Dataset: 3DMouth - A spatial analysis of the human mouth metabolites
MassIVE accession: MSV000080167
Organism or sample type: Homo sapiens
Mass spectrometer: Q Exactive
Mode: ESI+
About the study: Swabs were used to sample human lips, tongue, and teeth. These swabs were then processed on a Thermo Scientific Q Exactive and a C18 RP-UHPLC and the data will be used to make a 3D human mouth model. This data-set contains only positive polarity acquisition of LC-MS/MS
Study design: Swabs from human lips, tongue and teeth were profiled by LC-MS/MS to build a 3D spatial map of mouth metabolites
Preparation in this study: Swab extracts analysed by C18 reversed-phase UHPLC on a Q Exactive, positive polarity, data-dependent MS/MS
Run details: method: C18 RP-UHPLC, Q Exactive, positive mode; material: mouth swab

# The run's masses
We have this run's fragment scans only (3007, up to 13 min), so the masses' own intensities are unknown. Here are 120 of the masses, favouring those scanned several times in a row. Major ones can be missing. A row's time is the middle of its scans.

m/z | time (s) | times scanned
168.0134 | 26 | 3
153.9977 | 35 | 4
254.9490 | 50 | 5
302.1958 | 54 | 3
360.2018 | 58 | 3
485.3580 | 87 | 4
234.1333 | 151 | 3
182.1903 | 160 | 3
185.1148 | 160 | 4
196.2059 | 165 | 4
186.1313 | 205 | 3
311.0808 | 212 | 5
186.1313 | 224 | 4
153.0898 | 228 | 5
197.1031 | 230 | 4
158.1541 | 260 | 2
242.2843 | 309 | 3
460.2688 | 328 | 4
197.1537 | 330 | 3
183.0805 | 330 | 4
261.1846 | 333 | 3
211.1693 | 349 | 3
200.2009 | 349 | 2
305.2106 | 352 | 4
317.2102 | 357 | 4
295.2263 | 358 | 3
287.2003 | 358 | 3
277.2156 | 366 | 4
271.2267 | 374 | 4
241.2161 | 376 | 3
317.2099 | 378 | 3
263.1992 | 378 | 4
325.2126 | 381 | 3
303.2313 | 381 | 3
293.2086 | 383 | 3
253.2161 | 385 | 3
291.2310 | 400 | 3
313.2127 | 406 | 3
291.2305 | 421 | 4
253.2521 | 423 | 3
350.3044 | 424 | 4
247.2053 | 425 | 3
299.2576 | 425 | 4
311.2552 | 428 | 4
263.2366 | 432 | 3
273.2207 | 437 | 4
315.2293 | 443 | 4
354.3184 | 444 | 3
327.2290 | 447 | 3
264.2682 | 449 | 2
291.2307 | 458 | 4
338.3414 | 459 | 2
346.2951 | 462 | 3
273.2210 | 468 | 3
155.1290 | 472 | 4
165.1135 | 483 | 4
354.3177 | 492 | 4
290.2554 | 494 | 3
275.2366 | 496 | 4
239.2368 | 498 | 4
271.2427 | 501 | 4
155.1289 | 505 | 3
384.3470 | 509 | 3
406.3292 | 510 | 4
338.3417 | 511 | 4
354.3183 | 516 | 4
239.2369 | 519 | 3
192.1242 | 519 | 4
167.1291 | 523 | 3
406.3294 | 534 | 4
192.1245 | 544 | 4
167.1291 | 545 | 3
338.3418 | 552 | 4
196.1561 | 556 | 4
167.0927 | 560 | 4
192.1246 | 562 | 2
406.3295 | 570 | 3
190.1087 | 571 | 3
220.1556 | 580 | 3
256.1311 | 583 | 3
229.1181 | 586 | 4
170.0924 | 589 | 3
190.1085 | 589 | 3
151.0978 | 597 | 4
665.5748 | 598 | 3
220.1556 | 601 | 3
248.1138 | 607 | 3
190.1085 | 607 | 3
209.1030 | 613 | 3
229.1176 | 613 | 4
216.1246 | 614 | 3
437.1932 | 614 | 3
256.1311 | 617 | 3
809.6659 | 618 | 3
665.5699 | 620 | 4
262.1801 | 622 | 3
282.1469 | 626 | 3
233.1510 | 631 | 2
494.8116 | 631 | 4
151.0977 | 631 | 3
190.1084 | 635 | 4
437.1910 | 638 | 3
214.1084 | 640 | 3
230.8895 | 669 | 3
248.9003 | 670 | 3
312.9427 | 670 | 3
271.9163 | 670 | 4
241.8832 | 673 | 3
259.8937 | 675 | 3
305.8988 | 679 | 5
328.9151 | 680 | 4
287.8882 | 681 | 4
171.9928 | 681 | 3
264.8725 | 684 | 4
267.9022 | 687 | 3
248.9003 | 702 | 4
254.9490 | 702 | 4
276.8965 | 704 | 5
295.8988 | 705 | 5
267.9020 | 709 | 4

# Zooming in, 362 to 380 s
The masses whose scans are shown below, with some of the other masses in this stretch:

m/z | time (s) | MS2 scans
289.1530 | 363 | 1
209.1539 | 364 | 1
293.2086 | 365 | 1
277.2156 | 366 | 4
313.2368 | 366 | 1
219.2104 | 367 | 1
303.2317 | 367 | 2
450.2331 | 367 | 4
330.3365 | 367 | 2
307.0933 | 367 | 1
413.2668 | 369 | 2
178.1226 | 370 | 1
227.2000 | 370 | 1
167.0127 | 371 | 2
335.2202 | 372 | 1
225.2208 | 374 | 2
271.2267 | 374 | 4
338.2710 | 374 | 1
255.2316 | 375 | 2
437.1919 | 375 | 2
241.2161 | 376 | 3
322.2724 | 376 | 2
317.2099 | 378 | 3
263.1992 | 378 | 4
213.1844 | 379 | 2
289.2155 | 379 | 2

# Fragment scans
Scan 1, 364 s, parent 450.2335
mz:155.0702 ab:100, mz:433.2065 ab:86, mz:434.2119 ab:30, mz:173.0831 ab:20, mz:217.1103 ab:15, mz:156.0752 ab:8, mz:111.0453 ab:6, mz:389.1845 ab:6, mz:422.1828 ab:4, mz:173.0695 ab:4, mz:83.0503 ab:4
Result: Peaks explained: 433.2065 C20H33O10+, 155.0702 C8H11O3+, 111.0453 C6H7O2+, 83.0503 C5H7O+. [M+NH4]+ of C20H32O10, probably 1,4,7,14,17,20-hexaoxacyclohexacosane-8,13,21,26-tetrone, O=C1CCCCC(=O)OCCOCCOC(=O)CCCCC(=O)OCCOCCO1.
Ranked candidates for C20H32O10 [M+NH4]+: 1,4,7,14,17,20-hexaoxacyclohexacosane-8,13,21,26-tetrone, O=C1CCCCC(=O)OCCOCCOC(=O)CCCCC(=O)OCCOCCO1, p=0.73; something else, p=0.27

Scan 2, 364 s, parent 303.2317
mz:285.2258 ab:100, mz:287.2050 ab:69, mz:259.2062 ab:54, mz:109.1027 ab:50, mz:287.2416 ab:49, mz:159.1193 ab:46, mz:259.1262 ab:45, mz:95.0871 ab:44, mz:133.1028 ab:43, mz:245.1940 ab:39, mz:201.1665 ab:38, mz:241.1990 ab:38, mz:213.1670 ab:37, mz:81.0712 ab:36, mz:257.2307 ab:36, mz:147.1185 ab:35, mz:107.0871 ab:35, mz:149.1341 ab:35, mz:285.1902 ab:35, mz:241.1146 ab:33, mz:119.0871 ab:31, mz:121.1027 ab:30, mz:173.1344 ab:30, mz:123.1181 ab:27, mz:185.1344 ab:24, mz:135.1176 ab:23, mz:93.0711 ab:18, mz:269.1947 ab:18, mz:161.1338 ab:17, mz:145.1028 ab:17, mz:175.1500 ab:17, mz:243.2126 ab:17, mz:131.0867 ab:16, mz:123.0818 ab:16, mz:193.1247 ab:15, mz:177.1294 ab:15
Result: Precursor loses C2H4O2 to 243.2126. By mass alone: 161.1338 C12H17+, 135.1176 C10H15+, 131.0867 C10H11+, 123.1181 C9H15+, 93.0711 C7H9+. No formula scored well. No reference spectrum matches.

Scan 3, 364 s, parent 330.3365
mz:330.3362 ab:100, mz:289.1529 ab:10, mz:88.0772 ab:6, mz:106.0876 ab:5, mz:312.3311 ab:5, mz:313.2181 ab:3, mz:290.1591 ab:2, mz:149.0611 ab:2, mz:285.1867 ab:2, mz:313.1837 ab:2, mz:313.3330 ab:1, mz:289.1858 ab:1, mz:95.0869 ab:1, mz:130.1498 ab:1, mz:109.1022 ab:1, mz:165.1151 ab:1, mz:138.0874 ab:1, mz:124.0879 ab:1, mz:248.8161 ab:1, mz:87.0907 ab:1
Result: Ion formula C20H44NO2+; adduct and structure open.

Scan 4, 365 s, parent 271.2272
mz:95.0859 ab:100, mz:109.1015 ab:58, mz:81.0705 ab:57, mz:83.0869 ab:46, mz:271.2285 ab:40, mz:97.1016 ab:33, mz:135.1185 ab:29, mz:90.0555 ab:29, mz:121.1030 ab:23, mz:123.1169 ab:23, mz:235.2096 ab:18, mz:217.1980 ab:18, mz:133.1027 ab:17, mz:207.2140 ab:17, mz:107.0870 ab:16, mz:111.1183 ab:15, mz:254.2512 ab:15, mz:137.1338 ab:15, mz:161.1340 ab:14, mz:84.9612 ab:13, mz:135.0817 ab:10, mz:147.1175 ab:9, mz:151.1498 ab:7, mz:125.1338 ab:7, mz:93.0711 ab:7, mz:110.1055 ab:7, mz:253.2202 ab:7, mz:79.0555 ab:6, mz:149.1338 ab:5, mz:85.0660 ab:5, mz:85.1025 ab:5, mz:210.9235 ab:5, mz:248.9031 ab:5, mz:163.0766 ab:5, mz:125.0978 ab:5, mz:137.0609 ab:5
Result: C16H31O3+; most likely C16H30O3 as [M+H]+. No structure assigned. This scan alone may not settle the call.

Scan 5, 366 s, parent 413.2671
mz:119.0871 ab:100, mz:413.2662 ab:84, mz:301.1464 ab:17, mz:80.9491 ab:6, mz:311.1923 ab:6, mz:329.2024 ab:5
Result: Best ion formula, uncertain: C24H38NaO4+. This scan alone may not settle the call. Some main peaks are unassigned, so the spectrum may be mixed.

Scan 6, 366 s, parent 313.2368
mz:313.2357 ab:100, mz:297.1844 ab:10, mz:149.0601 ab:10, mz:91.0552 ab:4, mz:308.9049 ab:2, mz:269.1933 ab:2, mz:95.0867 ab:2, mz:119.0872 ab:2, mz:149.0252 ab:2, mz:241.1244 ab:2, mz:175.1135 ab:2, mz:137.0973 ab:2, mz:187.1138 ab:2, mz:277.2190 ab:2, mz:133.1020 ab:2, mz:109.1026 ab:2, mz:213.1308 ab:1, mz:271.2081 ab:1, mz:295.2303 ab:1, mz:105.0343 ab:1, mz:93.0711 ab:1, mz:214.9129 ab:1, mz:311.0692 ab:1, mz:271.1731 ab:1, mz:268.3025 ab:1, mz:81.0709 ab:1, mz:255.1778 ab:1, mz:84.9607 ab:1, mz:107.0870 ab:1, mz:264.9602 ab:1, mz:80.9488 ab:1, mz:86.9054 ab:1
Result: Best ion formula, uncertain: C16H34NaO4+. This ion alone may not settle the call.

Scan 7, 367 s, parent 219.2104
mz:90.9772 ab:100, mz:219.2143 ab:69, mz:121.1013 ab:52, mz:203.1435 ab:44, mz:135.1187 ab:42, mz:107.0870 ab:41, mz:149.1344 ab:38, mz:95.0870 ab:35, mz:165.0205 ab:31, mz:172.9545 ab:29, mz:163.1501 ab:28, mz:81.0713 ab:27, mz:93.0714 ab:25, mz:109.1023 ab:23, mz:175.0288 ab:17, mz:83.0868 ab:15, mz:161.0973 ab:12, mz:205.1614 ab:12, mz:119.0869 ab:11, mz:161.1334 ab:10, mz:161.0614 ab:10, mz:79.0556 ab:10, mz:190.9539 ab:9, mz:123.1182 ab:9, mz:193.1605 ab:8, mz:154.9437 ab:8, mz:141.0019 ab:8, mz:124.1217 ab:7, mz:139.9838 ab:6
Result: Best ion formula, uncertain: C16H27+. This scan alone may not settle the call.

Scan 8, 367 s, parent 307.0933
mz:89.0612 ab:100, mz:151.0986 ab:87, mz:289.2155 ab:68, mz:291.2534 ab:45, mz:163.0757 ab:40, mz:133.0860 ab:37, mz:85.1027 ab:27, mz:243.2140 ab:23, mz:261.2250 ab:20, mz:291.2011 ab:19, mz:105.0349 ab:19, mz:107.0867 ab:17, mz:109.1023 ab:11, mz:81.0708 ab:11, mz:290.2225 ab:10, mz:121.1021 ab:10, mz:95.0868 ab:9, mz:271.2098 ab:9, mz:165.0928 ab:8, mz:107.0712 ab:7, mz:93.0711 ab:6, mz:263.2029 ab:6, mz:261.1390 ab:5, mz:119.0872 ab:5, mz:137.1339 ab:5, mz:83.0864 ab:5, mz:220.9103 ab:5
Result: By mass alone: 121.1021 C9H13+, 109.1023 C8H13+, 107.0867 C8H11+, 107.0712 C4H11O3+, 81.0708 C6H9+. No formula scored well. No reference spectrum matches.

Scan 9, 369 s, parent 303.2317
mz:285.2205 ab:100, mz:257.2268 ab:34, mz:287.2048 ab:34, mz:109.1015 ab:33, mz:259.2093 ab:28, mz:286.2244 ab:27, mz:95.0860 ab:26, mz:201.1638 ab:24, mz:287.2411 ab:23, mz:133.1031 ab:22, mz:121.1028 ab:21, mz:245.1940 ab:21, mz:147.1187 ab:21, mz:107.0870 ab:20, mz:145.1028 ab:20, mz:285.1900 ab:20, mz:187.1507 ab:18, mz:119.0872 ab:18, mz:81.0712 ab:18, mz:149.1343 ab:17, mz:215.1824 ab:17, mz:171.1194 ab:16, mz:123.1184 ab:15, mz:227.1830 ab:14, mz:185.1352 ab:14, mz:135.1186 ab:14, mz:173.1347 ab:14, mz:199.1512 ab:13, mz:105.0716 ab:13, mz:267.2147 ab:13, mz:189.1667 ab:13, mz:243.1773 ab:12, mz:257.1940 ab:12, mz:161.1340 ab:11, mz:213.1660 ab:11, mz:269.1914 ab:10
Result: Precursor loses CH2O2 to 257.2268. By mass alone: 109.1015 C8H13+, 95.0860 C7H11+. No formula scored well. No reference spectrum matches.

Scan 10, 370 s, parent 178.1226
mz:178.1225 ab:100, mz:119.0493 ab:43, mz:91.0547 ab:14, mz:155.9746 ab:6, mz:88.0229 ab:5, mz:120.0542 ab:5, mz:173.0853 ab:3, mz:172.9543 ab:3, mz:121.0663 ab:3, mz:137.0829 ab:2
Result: Precursor loses C3H9N to 119.0493. Ion formula C11H16NO+; adduct and structure open. This scan alone may not settle the call.

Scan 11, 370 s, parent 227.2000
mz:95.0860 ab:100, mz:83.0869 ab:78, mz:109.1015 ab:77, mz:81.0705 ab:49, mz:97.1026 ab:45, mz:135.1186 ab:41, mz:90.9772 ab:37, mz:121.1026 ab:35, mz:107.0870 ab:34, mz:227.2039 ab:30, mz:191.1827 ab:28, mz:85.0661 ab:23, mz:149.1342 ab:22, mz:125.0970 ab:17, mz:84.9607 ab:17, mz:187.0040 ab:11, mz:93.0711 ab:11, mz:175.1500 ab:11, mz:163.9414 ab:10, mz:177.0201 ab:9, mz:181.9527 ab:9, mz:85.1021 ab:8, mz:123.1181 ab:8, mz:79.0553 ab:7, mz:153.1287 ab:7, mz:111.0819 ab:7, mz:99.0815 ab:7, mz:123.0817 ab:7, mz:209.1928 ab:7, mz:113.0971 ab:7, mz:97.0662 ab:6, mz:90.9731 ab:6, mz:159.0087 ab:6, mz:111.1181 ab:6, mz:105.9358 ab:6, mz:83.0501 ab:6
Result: Ion formula C14H27O2+; adduct and structure open. This scan alone may not settle the call.

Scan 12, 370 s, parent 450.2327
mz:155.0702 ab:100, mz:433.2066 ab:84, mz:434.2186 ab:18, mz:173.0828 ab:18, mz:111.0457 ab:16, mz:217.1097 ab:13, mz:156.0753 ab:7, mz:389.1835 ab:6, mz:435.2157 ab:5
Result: Precursor loses NH3 to 433.2066. Assigned ions: 433.2066 C20H33O10+, 389.1835 C18H29O9+, 155.0702 C8H11O3+. [M+NH4]+ of C20H32O10, probably 1,4,7,14,17,20-hexaoxacyclohexacosane-8,13,21,26-tetrone, O=C1CCCCC(=O)OCCOCCOC(=O)CCCCC(=O)OCCOCCO1.
Ranked candidates for C20H32O10 [M+NH4]+: 1,4,7,14,17,20-hexaoxacyclohexacosane-8,13,21,26-tetrone, O=C1CCCCC(=O)OCCOCCOC(=O)CCCCC(=O)OCCOCCO1, p=0.72; something else, p=0.28

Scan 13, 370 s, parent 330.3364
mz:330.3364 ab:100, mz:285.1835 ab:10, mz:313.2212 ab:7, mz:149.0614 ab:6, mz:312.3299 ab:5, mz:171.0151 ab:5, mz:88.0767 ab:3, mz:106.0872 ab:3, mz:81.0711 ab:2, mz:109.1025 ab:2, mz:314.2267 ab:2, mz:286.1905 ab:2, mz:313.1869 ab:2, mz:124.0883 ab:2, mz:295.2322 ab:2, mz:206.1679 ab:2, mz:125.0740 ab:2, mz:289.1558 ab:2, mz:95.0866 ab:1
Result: Assigned ions: 109.1025 C8H13+, 95.0866 C7H11+, 81.0711 C6H9+. Ion formula C20H44NO2+; adduct and structure open.

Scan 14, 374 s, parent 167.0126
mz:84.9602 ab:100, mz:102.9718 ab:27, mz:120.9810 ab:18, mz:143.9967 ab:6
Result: Reads as inorganic or metal-containing ion.

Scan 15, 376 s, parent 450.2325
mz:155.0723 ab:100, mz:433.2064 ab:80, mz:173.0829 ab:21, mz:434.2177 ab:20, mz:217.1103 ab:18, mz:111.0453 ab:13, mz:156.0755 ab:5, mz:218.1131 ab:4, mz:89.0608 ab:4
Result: Precursor loses NH3 to 433.2064. Fragments: 433.2064 C20H33O10+, 111.0453 C6H7O2+, 89.0608 C4H9O2+. Ion formula C20H36NO10+; adduct and structure open. Class: Carboxylic acids and derivatives.

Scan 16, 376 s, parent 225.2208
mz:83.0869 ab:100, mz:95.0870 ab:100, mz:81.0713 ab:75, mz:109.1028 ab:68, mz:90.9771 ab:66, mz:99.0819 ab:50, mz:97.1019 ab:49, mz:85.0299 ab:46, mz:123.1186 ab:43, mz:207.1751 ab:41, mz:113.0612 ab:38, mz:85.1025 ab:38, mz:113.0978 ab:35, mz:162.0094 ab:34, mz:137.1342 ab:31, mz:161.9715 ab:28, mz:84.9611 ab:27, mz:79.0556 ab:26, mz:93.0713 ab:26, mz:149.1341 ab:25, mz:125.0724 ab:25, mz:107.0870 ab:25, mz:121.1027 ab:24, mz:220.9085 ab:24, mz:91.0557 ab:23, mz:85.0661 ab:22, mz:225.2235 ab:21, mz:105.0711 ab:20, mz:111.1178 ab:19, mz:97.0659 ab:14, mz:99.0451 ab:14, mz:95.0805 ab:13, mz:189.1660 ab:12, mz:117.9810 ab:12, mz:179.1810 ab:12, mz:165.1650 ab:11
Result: Ion formula C15H29O+; adduct and structure open. This scan alone may not settle the call.

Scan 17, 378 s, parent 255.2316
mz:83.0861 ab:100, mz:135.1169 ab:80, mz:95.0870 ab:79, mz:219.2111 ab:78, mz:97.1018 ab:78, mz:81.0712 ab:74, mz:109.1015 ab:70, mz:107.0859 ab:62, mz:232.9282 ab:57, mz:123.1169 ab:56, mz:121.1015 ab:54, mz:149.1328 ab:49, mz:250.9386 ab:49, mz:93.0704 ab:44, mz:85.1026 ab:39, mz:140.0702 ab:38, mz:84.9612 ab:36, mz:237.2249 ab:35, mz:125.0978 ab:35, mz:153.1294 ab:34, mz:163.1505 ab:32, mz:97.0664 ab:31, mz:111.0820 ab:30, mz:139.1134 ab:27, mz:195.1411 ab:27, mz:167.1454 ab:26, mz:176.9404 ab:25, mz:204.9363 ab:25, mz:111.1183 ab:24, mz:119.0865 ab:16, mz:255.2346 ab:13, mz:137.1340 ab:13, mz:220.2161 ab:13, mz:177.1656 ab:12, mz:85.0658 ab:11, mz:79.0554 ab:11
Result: Precursor loses 2 H2O to 219.2111. Ion formula C16H31O2+; adduct and structure open. This scan alone may not settle the call.

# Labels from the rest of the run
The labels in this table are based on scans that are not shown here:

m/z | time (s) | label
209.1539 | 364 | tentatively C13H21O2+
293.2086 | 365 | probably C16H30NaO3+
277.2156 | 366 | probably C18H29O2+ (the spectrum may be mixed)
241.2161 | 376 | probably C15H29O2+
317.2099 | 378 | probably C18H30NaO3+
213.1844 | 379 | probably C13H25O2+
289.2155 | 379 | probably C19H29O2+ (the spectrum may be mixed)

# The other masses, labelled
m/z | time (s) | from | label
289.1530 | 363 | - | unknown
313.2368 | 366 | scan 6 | tentatively C16H34NaO4+
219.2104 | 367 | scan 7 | tentatively C16H27+
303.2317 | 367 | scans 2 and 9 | unknown
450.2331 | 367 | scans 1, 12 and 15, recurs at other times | likely 1,4,7,14,17,20-hexaoxacyclohexacosane-8,13,21,26-tetrone, C20H32O10 [M+NH4]+, usually a lab contaminant (perhaps background, or a peak's tail)
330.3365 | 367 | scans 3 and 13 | probably C20H44NO2+
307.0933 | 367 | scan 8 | unknown
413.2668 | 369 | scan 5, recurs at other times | tentatively C24H38NaO4+ (the spectrum may be mixed) (perhaps background, or a peak's tail)
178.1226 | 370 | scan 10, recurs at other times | probably C11H16NO+ (perhaps background, or a peak's tail)
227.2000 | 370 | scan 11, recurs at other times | probably C14H27O2+ (perhaps background, or a peak's tail)
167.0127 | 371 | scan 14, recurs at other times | probably an inorganic or metal-containing ion (perhaps background, or a peak's tail)
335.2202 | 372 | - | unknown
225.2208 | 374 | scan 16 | probably C15H29O+
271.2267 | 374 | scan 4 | probably C16H30O3 [M+H]+
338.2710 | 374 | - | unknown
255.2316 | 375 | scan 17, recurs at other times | probably C16H31O2+ (perhaps background, or a peak's tail)
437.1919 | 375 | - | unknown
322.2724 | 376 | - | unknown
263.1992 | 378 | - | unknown